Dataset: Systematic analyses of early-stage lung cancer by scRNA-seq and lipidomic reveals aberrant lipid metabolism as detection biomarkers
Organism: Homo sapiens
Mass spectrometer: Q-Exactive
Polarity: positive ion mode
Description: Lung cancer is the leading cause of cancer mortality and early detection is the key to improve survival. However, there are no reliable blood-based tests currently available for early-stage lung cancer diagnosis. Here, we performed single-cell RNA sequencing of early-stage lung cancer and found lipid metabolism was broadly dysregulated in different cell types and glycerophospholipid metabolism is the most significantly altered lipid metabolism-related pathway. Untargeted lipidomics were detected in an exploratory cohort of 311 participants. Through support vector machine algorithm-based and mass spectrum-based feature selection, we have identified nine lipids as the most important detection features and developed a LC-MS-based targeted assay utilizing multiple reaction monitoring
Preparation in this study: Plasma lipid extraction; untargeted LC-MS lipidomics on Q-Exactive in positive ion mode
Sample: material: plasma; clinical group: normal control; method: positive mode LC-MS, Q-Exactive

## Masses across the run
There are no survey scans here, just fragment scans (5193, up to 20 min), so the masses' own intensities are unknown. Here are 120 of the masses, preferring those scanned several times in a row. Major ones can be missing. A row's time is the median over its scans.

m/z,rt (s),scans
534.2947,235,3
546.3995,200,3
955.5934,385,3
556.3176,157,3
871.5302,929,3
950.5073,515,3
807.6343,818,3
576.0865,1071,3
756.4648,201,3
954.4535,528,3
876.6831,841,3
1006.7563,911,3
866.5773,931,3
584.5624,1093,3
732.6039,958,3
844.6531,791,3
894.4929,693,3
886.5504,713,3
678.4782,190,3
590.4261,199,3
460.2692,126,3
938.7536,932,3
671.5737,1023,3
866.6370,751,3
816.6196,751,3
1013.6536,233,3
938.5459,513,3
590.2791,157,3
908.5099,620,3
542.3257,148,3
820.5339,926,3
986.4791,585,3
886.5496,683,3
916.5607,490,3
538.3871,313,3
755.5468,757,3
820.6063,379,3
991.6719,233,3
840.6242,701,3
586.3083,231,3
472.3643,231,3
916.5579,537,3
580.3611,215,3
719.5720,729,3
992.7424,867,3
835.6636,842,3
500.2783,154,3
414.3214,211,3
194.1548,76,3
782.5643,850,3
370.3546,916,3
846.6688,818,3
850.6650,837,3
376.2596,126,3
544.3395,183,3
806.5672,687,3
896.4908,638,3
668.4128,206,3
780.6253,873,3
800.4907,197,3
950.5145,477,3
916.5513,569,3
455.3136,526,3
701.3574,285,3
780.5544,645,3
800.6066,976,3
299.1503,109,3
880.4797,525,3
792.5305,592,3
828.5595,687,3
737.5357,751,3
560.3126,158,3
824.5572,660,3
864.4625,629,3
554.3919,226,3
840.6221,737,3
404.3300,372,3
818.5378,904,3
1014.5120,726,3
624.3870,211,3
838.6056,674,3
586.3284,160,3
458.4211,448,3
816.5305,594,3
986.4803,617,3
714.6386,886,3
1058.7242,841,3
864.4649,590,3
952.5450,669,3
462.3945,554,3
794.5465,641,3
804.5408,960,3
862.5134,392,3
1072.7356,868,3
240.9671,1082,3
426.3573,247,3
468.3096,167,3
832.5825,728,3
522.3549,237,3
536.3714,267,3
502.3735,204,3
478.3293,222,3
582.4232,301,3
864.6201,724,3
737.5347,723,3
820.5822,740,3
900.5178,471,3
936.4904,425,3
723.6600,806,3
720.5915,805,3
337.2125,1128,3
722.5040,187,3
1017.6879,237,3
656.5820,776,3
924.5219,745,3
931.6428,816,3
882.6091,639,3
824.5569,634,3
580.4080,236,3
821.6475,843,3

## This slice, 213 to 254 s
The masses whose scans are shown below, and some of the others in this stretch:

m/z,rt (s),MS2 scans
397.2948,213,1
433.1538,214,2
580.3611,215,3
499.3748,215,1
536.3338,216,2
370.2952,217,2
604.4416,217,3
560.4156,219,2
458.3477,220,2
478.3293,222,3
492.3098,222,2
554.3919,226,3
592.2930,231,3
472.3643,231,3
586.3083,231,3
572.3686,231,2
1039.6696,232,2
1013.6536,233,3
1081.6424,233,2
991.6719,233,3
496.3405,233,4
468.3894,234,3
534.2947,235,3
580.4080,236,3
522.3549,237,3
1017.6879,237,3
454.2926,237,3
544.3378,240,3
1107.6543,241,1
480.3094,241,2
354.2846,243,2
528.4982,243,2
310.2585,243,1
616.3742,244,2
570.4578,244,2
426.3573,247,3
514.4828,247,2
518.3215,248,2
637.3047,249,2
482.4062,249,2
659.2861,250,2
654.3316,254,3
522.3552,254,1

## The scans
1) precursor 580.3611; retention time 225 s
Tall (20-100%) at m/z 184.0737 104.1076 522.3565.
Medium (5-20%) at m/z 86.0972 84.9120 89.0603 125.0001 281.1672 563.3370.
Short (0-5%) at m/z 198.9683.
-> C28H55NO9P+; most likely C28H54NO9P as [M+H]+. No structure assigned. Class: Glycerophospholipids.
Annotated peaks:
563.3370 C28H52O9P+
522.3565 C26H53NO7P+
125.0001 C2H6O4P+
104.1076 C5H14NO+
89.0603 C4H9O2+
86.0972 C5H12N+

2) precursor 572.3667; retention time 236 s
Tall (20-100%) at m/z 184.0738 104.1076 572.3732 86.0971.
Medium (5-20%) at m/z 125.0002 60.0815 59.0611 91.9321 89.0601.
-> [M+H]+ of LPC 22:4, C30H54NO7P.
Annotated peaks:
572.3732 C30H55NO7P+ precursor
125.0002 C2H6O4P+
104.1076 C5H14NO+
86.0971 C5H12N+
60.0815 C3H10N+

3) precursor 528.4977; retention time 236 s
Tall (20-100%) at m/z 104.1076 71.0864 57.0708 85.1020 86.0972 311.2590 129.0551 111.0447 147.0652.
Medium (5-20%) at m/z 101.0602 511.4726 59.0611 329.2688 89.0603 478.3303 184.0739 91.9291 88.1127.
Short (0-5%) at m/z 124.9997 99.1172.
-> Composition C32H66NO4+; not identified further. Class: Fatty Acyls.
Annotated peaks:
511.4726 C32H63O4+
329.2688 C19H37O4+
147.0652 C6H11O4+
129.0551 C6H9O3+
111.0447 C6H7O2+
101.0602 C5H9O2+
99.1172 C7H15+
85.1020 C6H13+
71.0864 C5H11+
57.0708 C4H9+

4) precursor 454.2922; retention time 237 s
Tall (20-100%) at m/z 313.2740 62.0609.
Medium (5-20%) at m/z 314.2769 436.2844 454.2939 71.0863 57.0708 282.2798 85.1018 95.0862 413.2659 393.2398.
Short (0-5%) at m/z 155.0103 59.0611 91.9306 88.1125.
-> [M+H]+ of LPE 16:0, C21H44NO7P (rule-based lipid annotation).
Annotated peaks:
454.2939 C21H45NO7P+ precursor
436.2844 C21H43NO6P+
413.2659 C19H42O7P+
393.2398 C19H38O6P+
313.2740 C19H37O3+
282.2798 C18H36NO+
155.0103 C3H8O5P+
95.0862 C7H11+
88.1125 C5H14N+
85.1018 C6H13+
71.0863 C5H11+
62.0609 C2H8NO+
57.0708 C4H9+

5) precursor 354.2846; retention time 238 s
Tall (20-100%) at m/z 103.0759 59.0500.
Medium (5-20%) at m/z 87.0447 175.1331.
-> C17H40NO6+; most likely C17H36O6 as [M+NH4]+. No structure assigned. Class: Organooxygen compounds.
Chance of each structure for C17H36O6 [M+NH4]+:
0.42 CCCCOCCOCCOCOCCOCCOCCCC
0.58 other
Annotated peaks:
175.1331 C9H19O3+
103.0759 C5H11O2+
87.0447 C4H7O2+
59.0500 C3H7O+

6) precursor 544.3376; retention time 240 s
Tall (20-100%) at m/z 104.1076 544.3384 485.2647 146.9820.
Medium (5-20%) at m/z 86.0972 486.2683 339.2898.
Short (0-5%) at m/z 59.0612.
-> C26H52NO7P, seen as [M+Na]+: LPC 18:1.
Annotated peaks:
544.3384 C26H52NNaO7P+ precursor
485.2647 C23H43NaO7P+
146.9820 C2H5NaO4P+
104.1076 C5H14NO+
86.0972 C5H12N+

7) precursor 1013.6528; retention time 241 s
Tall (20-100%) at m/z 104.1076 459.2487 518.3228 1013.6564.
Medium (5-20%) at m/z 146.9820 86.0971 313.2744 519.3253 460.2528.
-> Composition C48H100N2NaO14P2+; not identified further. Class: Glycerophospholipids.
Annotated peaks:
1013.6564 C48H100N2NaO14P2+ precursor
146.9820 C2H5NaO4P+
104.1076 C5H14NO+
86.0971 C5H12N+

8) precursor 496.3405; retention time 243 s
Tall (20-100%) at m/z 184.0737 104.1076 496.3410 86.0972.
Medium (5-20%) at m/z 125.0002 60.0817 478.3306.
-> Lipid: LPC 16:0 (C24H50NO7P, [M+H]+). Branching and the place of the chain on the backbone are not determined.
Annotated peaks:
496.3410 C24H51NO7P+ precursor
478.3306 C24H49NO6P+
125.0002 C2H6O4P+
104.1076 C5H14NO+
86.0972 C5H12N+
60.0817 C3H10N+

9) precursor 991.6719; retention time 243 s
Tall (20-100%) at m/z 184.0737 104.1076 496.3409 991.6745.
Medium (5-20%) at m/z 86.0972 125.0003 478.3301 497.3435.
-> Composition C48H101N2O14P2+; not identified further. Class: Glycerophospholipids.
Annotated peaks:
991.6745 C48H101N2O14P2+ precursor
496.3409 C24H51NO7P+
478.3301 C24H49NO6P+
125.0003 C2H6O4P+
104.1076 C5H14NO+
86.0972 C5H12N+

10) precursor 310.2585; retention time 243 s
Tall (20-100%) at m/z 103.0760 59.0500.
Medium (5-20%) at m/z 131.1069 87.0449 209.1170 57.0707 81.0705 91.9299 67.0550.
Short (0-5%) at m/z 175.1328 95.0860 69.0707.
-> C15H36NO5+; most likely C15H32O5 as [M+NH4]+. No structure assigned. Class: Organooxygen compounds.
Chance of each structure for C15H32O5 [M+NH4]+:
0.19 CCCCOCCOCCOCOCCOCCCC (in silico)
0.81 other
Annotated peaks:
131.1069 C7H15O2+
103.0760 C5H11O2+
95.0860 C7H11+
87.0449 C4H7O2+
81.0705 C6H9+
69.0707 C5H9+
67.0550 C5H7+
59.0500 C3H7O+
57.0707 C4H9+

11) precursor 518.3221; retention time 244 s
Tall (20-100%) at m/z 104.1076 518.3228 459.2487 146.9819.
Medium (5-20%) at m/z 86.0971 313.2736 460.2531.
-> Lipid LPC 16:0 (C24H50NO7P, [M+Na]+), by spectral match.
Annotated peaks:
518.3228 C24H50NNaO7P+ precursor
459.2487 C21H41NaO7P+
313.2736 C19H37O3+
146.9819 C2H5NaO4P+
104.1076 C5H14NO+
86.0971 C5H12N+

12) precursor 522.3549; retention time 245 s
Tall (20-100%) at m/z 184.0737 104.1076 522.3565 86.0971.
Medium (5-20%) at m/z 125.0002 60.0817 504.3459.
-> Elutes with scan 6, and together they fit one molecule, C26H52NO7P, as [M+Na]+ there and [M+H]+ here. Lipid: LPC 18:1 (C26H52NO7P, [M+H]+). The chain is known only by its carbons and double bonds.
Annotated peaks:
522.3565 C26H53NO7P+ precursor
504.3459 C26H51NO6P+
125.0002 C2H6O4P+
104.1076 C5H14NO+
86.0971 C5H12N+
60.0817 C3H10N+

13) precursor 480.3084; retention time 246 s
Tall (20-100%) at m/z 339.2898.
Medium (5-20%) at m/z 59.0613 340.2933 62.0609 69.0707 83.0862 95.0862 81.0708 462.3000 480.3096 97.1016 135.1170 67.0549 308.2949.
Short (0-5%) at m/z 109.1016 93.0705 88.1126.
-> [M+H]+ of LPE 18:1, C23H46NO7P (rule-based lipid annotation). The chain is known only by its carbons and double bonds.
Annotated peaks:
480.3096 C23H47NO7P+ precursor
462.3000 C23H45NO6P+
339.2898 C21H39O3+
308.2949 C20H38NO+
135.1170 C10H15+
109.1016 C8H13+
97.1016 C7H13+
95.0862 C7H11+
93.0705 C7H9+
88.1126 C5H14N+
83.0862 C6H11+
81.0708 C6H9+
69.0707 C5H9+
67.0549 C5H7+
62.0609 C2H8NO+

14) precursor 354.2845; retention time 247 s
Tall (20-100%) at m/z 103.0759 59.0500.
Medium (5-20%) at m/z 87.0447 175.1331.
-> C17H40NO6+; most likely C17H36O6 as [M+NH4]+. No structure assigned. Class: Organooxygen compounds.
Chance of each structure for C17H36O6 [M+NH4]+:
0.42 CCCCOCCOCCOCOCCOCCOCCCC
0.58 other
Annotated peaks:
175.1331 C9H19O3+
103.0759 C5H11O2+
87.0447 C4H7O2+
59.0500 C3H7O+

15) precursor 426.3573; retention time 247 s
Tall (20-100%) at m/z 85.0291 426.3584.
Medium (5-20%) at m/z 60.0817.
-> Composition C25H48NO4+; not identified further. Class: Fatty Acyls.
Annotated peaks:
426.3584 C25H48NO4+ precursor
85.0291 C4H5O2+
60.0817 C3H10N+

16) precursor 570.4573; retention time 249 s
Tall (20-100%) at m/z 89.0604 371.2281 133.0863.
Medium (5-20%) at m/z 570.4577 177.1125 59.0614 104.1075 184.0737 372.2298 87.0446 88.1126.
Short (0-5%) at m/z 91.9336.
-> C29H64NO9+; most likely C29H60O9 as [M+NH4]+. No structure assigned. Class: Organooxygen compounds.
Chance of each structure for C29H60O9 [M+NH4]+:
0.26 CCCCCCCCCCCC(C)OCCOCCOCCOCCOCCOCCOCCOCCO
0.14 CCCCCCCCCCCCCOCCOCCOCCOCCOCCOCCOCCOCCO
0.04 CCCCCCCCCCC(CC)OCCOCCOCCOCCOCCOCCOCCOCCO (in silico)
0.03 CCCCCCC(CCCCCC)OCCOCCOCCOCCOCCOCCOCCOCCO (in silico)
0.53 other
Annotated peaks:
570.4577 C29H64NO9+ precursor
371.2281 C16H35O9+
177.1125 C8H17O4+
133.0863 C6H13O3+
89.0604 C4H9O2+
87.0446 C4H7O2+

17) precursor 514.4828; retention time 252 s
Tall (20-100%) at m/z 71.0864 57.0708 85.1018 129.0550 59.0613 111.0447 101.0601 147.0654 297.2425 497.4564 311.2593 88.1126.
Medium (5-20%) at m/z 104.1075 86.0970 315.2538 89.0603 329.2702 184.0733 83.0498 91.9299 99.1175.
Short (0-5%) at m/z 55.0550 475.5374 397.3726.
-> Composition C31H64NO4+; not identified further. Class: Fatty Acyls.
Annotated peaks:
497.4564 C31H61O4+
329.2702 C19H37O4+
315.2538 C18H35O4+
147.0654 C6H11O4+
129.0550 C6H9O3+
111.0447 C6H7O2+
101.0601 C5H9O2+
99.1175 C7H15+
85.1018 C6H13+
83.0498 C5H7O+
71.0864 C5H11+
57.0708 C4H9+
55.0550 C4H7+

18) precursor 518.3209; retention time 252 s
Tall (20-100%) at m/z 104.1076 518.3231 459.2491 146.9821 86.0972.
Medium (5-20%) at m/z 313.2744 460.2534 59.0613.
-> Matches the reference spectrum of LPC 16:0: C24H50NO7P, ion [M+Na]+. Compound class: lysophosphatidylcholine.
Annotated peaks:
518.3231 C24H50NNaO7P+ precursor
459.2491 C21H41NaO7P+
313.2744 C19H37O3+
146.9821 C2H5NaO4P+
104.1076 C5H14NO+
86.0972 C5H12N+

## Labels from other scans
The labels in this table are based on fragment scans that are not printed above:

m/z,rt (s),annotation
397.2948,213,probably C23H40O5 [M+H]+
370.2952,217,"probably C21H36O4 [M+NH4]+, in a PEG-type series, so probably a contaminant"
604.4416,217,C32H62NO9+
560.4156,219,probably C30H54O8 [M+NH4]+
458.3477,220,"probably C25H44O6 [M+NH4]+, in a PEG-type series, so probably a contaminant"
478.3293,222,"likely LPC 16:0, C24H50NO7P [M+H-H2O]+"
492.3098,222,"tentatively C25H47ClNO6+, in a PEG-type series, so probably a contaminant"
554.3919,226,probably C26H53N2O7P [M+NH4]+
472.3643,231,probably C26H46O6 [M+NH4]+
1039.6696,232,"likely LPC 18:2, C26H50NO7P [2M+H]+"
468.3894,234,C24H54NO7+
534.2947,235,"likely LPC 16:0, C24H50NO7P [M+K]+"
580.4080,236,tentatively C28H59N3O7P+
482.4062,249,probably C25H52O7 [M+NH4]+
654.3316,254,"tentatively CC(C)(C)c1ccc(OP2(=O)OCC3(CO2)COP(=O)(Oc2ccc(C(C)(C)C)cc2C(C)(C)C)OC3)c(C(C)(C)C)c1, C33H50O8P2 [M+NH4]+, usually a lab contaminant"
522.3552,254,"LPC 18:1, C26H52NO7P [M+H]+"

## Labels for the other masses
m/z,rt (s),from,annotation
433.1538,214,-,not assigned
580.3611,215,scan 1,"probably C28H54NO9P [M+H]+, in a PEG-type series, so probably a contaminant"
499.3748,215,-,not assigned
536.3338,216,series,"probably a PEG-type polymer or detergent, in a series with steps of C2H4O"
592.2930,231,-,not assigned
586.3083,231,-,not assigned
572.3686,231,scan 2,"LPC 22:4, C30H54NO7P [M+H]+"
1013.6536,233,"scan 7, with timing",probably [2M+Na]+ of the molecule that gives 534.2947 (likely LPC 16:0)
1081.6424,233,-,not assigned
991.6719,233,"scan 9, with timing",probably [2M+H]+ of the molecule that gives 534.2947 (likely LPC 16:0)
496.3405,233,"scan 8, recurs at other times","LPC 16:0, C24H50NO7P [M+H]+ (perhaps background, or a peak's tail)"
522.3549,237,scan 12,"LPC 18:1, C26H52NO7P [M+H]+"
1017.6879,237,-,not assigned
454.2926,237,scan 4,"LPE 16:0, C21H44NO7P [M+H]+"
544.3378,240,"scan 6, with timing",probably [M+Na]+ of the molecule that gives 522.3549 (LPC 18:1)
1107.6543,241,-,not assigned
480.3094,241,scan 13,"LPE 18:1, C23H46NO7P [M+H]+"
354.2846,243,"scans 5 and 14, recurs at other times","probably C17H36O6 [M+NH4]+ (perhaps background, or a peak's tail)"
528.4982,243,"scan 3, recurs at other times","C32H66NO4+ (perhaps background, or a peak's tail)"
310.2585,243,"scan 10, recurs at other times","probably C15H32O5 [M+NH4]+ (perhaps background, or a peak's tail)"
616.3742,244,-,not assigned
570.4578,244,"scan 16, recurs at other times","probably C29H60O9 [M+NH4]+ (perhaps background, or a peak's tail)"
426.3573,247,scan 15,C25H48NO4+
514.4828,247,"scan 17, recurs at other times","C31H64NO4+ (perhaps background, or a peak's tail)"
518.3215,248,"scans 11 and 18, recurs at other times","putatively LPC 16:0, C24H50NO7P [M+Na]+ (perhaps background, or a peak's tail)"
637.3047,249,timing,"probably [M+H]+ of the molecule that gives 654.3316 (C33H50O8P2), usually a lab contaminant"
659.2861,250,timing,"probably [M+Na]+ of the molecule that gives 654.3316 (C33H50O8P2), usually a lab contaminant"

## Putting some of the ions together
- At 235 s, 3 masses probably come from one molecule, likely LPC 16:0 (C24H50NO7P): 534.2947 [M+K]+, 991.6719 [2M+H]+ and 1013.6536 [2M+Na]+.
- At 237 s, 2 masses probably come from one molecule, LPC 18:1 (C26H52NO7P): 522.3549 [M+H]+ and 544.3378 [M+Na]+.
- At 254 s, 3 masses probably come from one molecule, tentatively CC(C)(C)c1ccc(OP2(=O)OCC3(CO2)COP(=O)(Oc2ccc(C(C)(C)C)cc2C(C)(C)C)OC3)c(C(C)(C)C)c1 (C33H50O8P2), usually a lab contaminant: 654.3316 [M+NH4]+, 637.3047 [M+H]+ and 659.2861 [M+Na]+.